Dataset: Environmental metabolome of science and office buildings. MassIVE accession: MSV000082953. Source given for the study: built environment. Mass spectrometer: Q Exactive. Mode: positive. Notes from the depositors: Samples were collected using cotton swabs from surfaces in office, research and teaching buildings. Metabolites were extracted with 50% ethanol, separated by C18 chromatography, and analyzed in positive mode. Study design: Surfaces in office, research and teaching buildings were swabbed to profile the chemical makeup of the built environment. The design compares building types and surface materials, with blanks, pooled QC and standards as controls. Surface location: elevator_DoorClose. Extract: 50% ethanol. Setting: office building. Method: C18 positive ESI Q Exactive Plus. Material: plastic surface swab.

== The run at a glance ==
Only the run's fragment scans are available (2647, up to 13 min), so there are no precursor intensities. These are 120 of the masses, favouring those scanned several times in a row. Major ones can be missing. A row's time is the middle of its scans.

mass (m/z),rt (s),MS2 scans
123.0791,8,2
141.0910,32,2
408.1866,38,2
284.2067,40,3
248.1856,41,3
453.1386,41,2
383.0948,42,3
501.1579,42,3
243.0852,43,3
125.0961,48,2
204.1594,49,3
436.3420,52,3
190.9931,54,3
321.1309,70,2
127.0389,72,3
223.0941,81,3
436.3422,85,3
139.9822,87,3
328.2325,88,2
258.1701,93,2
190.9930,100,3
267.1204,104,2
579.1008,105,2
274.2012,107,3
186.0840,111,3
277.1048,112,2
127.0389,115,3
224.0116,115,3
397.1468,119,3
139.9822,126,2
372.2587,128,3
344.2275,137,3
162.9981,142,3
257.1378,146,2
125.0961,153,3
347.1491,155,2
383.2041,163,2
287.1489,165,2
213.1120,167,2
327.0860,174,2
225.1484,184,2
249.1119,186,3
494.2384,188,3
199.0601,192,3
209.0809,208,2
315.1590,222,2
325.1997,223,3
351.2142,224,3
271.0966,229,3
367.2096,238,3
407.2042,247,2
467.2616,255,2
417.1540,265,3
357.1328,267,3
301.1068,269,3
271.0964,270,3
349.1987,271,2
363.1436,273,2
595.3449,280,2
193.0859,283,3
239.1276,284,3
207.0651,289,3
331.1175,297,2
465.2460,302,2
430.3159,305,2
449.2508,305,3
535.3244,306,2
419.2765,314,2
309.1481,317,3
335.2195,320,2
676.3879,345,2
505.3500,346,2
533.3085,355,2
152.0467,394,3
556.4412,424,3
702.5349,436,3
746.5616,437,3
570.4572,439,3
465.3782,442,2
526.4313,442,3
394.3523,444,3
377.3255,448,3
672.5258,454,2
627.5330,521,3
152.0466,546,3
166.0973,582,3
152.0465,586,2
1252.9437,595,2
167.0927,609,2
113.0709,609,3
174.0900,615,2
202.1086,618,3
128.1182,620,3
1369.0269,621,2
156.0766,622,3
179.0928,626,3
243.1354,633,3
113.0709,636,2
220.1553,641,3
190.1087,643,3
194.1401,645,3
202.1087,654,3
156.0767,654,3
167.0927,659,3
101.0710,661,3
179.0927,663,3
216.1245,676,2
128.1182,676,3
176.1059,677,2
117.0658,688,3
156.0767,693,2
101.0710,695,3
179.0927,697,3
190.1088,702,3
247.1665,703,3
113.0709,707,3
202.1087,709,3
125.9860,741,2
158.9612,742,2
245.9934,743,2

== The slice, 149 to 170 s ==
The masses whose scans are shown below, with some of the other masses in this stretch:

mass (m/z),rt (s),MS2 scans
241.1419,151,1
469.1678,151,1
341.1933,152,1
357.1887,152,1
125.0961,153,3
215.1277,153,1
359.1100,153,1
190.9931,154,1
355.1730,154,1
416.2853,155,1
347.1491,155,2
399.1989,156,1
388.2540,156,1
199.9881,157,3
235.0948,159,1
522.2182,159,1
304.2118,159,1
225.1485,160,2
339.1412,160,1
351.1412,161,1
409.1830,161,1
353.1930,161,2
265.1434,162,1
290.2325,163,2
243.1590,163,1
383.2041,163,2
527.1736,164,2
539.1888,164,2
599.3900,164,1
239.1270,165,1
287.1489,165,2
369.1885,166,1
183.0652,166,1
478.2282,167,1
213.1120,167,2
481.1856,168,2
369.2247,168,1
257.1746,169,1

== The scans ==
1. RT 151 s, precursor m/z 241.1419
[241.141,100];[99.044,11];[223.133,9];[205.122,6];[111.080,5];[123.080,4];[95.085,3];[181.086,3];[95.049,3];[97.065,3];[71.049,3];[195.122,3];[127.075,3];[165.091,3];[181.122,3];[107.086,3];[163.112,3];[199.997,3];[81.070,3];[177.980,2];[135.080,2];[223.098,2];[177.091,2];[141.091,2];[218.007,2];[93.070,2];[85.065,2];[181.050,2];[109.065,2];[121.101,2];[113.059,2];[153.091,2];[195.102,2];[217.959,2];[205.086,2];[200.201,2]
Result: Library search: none. Formula: undetermined. Neutral losses: C2H4O2 to 181.122. Fragments with one fitting formula: 123.080 C8H11O+, 111.080 C7H11O+, 99.044 C5H7O2+, 95.085 C7H11+, 95.049 C6H7O+.

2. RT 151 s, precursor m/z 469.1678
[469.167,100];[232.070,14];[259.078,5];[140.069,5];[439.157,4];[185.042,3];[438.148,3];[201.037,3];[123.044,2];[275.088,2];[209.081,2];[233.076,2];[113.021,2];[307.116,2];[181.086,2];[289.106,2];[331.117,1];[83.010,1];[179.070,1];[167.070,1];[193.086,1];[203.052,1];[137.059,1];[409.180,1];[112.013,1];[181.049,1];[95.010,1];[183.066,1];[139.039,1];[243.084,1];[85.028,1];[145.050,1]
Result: Tentatively COc1cc(C=CCO)cc(OC)c1OC(CO)COC1OC(CO)C(O)C(O)C1O or a related isomer (C20H30O11, [M+Na]+). (p = 0.58)

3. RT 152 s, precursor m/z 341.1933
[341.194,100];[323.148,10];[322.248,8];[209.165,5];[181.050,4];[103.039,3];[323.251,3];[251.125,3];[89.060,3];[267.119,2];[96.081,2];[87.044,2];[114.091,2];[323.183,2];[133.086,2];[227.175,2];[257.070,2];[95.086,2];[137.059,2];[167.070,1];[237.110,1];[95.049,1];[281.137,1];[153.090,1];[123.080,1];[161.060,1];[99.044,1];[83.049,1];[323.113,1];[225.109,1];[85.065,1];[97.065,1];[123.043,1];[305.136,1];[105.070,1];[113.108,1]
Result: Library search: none. Formula: undetermined. Neutral losses: H2O to 323.183. Fragments with one fitting formula: 114.091 C6H12NO+, 103.039 C4H7O3+, 96.081 C6H10N+, 89.060 C4H9O2+, 87.044 C4H7O2+.

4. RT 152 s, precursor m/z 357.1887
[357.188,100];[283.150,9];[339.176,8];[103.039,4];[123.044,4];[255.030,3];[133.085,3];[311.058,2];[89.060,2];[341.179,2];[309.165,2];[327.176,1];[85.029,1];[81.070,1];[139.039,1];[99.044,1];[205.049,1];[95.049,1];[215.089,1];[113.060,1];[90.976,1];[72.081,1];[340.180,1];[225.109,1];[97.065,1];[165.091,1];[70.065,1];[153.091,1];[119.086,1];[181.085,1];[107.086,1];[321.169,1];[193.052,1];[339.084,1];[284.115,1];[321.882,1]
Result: Tentative composition C16H30NaO7+. This scan alone may not settle the call.

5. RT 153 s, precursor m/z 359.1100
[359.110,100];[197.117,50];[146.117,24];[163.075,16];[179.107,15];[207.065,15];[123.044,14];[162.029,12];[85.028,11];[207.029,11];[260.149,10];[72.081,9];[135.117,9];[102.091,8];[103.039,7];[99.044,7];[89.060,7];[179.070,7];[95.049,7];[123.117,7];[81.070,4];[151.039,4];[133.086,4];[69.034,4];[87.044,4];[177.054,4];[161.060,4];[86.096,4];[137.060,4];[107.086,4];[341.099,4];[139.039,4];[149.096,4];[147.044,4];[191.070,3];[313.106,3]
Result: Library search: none. Formula: undetermined. Fragments with one fitting formula: 146.117 C7H16NO2+, 135.117 C10H15+, 123.044 C7H7O2+, 85.028 C4H5O2+, 72.081 C4H10N+.

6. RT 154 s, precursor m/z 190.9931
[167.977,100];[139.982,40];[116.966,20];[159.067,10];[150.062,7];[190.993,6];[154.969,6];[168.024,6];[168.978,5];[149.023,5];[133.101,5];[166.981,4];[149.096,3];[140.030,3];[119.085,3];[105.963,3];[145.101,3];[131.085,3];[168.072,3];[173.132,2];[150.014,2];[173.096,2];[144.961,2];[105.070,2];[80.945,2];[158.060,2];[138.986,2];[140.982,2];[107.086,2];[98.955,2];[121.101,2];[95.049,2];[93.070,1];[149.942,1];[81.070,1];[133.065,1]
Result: Reads as inorganic or metal-containing ion. (p = 0.80)

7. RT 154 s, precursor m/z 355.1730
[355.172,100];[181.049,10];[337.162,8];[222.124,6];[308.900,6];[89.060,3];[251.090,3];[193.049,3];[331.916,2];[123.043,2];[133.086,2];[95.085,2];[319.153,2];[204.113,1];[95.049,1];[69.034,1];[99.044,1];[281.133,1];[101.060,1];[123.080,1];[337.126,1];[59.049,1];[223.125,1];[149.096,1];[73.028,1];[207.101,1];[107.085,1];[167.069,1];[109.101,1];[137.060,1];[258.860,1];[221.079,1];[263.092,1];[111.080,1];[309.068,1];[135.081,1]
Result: Ion C16H28NaO7+, likely [M+Na]+ of C16H28O7; structure open. This scan alone may not settle the call. (p = 0.72)

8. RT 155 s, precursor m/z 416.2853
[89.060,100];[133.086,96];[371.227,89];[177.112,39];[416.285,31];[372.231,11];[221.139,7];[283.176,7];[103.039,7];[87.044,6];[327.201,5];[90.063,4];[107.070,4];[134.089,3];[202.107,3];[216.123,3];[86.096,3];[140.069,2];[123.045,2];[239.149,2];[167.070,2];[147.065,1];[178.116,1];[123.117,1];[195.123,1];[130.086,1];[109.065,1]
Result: Ion C18H42NO9+, likely [M+NH4]+ of C18H38O9; structure open. (p = 0.84). Class: Organooxygen compounds.
Possible structures for C18H38O9 [M+NH4]+ (probability): 3,6,9,12,15,18,21,24-octaoxahexacosan-1-ol, CCOCCOCCOCCOCCOCCOCCOCCOCCO, p=0.41; something else, p=0.59

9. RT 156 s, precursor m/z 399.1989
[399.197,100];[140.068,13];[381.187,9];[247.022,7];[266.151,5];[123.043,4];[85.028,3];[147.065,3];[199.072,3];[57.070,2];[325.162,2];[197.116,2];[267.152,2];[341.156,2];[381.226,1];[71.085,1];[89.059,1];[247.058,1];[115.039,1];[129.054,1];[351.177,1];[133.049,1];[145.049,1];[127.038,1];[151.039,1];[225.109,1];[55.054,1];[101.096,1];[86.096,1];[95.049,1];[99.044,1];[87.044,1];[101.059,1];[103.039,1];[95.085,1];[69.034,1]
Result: Ion C18H32NaO8+, likely [M+Na]+ of C18H32O8; structure open. (p = 0.85)

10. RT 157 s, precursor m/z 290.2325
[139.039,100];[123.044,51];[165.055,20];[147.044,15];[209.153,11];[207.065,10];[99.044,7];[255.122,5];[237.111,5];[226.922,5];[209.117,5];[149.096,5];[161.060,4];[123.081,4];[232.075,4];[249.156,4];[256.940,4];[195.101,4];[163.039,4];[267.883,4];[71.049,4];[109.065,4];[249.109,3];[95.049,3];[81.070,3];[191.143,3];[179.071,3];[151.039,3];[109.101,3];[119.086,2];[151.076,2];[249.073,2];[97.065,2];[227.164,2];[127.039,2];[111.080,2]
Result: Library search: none. Formula: undetermined.

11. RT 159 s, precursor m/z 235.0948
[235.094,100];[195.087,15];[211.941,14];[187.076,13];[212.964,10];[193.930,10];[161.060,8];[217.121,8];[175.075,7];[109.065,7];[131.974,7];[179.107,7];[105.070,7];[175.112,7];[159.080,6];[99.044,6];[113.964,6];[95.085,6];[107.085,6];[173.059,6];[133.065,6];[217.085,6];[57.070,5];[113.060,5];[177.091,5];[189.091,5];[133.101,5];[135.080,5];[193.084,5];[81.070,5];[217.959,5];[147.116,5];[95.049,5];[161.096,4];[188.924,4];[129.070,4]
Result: Tentative composition C11H16NaO4+. Another ion of the same compound would help confirm this. (p = 0.76)

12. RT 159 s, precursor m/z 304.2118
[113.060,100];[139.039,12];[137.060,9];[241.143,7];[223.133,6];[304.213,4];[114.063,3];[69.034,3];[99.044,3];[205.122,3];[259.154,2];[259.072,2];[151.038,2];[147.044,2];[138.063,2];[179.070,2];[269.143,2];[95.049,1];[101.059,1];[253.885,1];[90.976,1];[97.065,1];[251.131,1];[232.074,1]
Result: Ion C15H30NO5+, likely [M+NH4]+ of C15H26O5; structure open. (p = 0.84)

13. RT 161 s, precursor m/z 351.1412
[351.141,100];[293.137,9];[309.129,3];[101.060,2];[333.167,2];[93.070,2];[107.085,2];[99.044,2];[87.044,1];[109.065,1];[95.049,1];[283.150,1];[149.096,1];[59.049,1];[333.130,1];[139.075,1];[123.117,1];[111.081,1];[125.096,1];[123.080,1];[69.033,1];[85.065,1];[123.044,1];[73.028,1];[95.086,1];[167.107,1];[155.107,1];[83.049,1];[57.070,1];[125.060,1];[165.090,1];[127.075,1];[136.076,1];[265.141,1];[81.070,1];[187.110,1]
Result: Tentative composition C16H24NaO7+. (p = 0.84)

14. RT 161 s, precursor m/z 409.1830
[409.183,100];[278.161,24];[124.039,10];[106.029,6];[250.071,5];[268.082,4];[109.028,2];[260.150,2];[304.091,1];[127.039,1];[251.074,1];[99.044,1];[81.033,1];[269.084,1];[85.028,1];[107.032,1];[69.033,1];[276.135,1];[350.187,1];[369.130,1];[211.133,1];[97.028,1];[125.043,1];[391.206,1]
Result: Ion formula C16H34KO9+; adduct and structure open. Another ion of the same compound would help confirm this.

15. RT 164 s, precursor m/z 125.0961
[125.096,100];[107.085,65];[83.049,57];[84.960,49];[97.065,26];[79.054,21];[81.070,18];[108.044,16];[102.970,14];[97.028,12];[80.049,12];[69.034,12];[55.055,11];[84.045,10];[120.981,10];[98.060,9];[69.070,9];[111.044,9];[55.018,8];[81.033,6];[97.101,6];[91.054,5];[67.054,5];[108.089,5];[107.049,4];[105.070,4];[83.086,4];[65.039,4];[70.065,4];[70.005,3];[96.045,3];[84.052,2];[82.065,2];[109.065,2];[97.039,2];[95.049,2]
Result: Ion C8H13O+, likely [M+H]+ of C8H12O; structure open. (p = 0.82).
Possible structures for C8H12O [M+H]+ (probability): 2-butylfuran, CCCCc1ccco1, p=0.10; 2,3-Dimethyl-2-cyclohexen-1-one, CC1=C(C)C(=O)CCC1, p=0.08; 4-methyl-2-methylidenecyclohexan-1-one, C=C1CC(C)CCC1=O, p=0.07; something else, p=0.75

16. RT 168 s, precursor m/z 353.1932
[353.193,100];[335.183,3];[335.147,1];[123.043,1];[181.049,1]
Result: Ion C17H30NaO6+, likely [M+Na]+ of C17H30O6; structure open. (p = 0.75)

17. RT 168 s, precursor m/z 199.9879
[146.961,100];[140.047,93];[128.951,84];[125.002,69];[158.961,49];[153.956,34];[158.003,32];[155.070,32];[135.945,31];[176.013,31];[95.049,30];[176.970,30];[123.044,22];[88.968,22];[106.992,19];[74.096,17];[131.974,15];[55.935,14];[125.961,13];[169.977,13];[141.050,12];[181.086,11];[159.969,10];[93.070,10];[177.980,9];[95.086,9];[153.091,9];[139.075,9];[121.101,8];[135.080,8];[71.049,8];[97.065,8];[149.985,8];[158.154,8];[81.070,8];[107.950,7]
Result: Likely iron adduct ion: FeC5H8N2O3+. (p = 0.95)

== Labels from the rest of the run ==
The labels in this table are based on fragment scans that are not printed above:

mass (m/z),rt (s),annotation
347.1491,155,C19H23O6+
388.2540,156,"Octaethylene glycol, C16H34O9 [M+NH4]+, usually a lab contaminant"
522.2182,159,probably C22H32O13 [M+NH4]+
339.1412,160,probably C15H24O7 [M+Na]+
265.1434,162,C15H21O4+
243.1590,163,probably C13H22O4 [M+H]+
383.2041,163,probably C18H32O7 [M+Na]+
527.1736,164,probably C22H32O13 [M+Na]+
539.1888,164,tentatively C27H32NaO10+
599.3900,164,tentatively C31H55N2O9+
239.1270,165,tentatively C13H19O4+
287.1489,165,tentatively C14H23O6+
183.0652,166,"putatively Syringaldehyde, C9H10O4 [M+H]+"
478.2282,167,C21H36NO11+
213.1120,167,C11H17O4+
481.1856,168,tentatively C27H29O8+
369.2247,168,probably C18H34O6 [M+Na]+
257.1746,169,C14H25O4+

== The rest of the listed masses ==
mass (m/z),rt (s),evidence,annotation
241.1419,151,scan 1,unknown
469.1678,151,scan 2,"tentatively COc1cc(C=CCO)cc(OC)c1OC(CO)COC1OC(CO)C(O)C(O)C1O or an isomer, C20H30O11 [M+Na]+"
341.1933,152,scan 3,unknown
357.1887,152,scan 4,tentatively C16H30NaO7+
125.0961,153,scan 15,probably C8H12O [M+H]+
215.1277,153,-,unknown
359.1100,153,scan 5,unknown
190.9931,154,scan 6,probably an inorganic or metal-containing ion
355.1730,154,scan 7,probably C16H28O7 [M+Na]+
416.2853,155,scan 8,probably C18H38O9 [M+NH4]+
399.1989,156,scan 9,probably C18H32O8 [M+Na]+
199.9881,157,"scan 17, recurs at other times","probably an iron adduct ion (perhaps background, or a peak's tail)"
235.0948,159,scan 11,tentatively C11H16NaO4+
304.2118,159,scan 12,probably C15H26O5 [M+NH4]+
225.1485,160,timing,probably [M+H-H2O]+ of the molecule that gives 243.1590 (C13H22O4)
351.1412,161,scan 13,tentatively C16H24NaO7+
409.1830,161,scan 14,probably C16H34KO9+
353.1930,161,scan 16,probably C17H30O6 [M+Na]+
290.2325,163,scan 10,unknown
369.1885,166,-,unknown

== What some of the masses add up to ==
- At 163 s, 2 masses probably come from one molecule, C13H22O4: 243.1590 [M+H]+ and 225.1485 [M+H-H2O]+.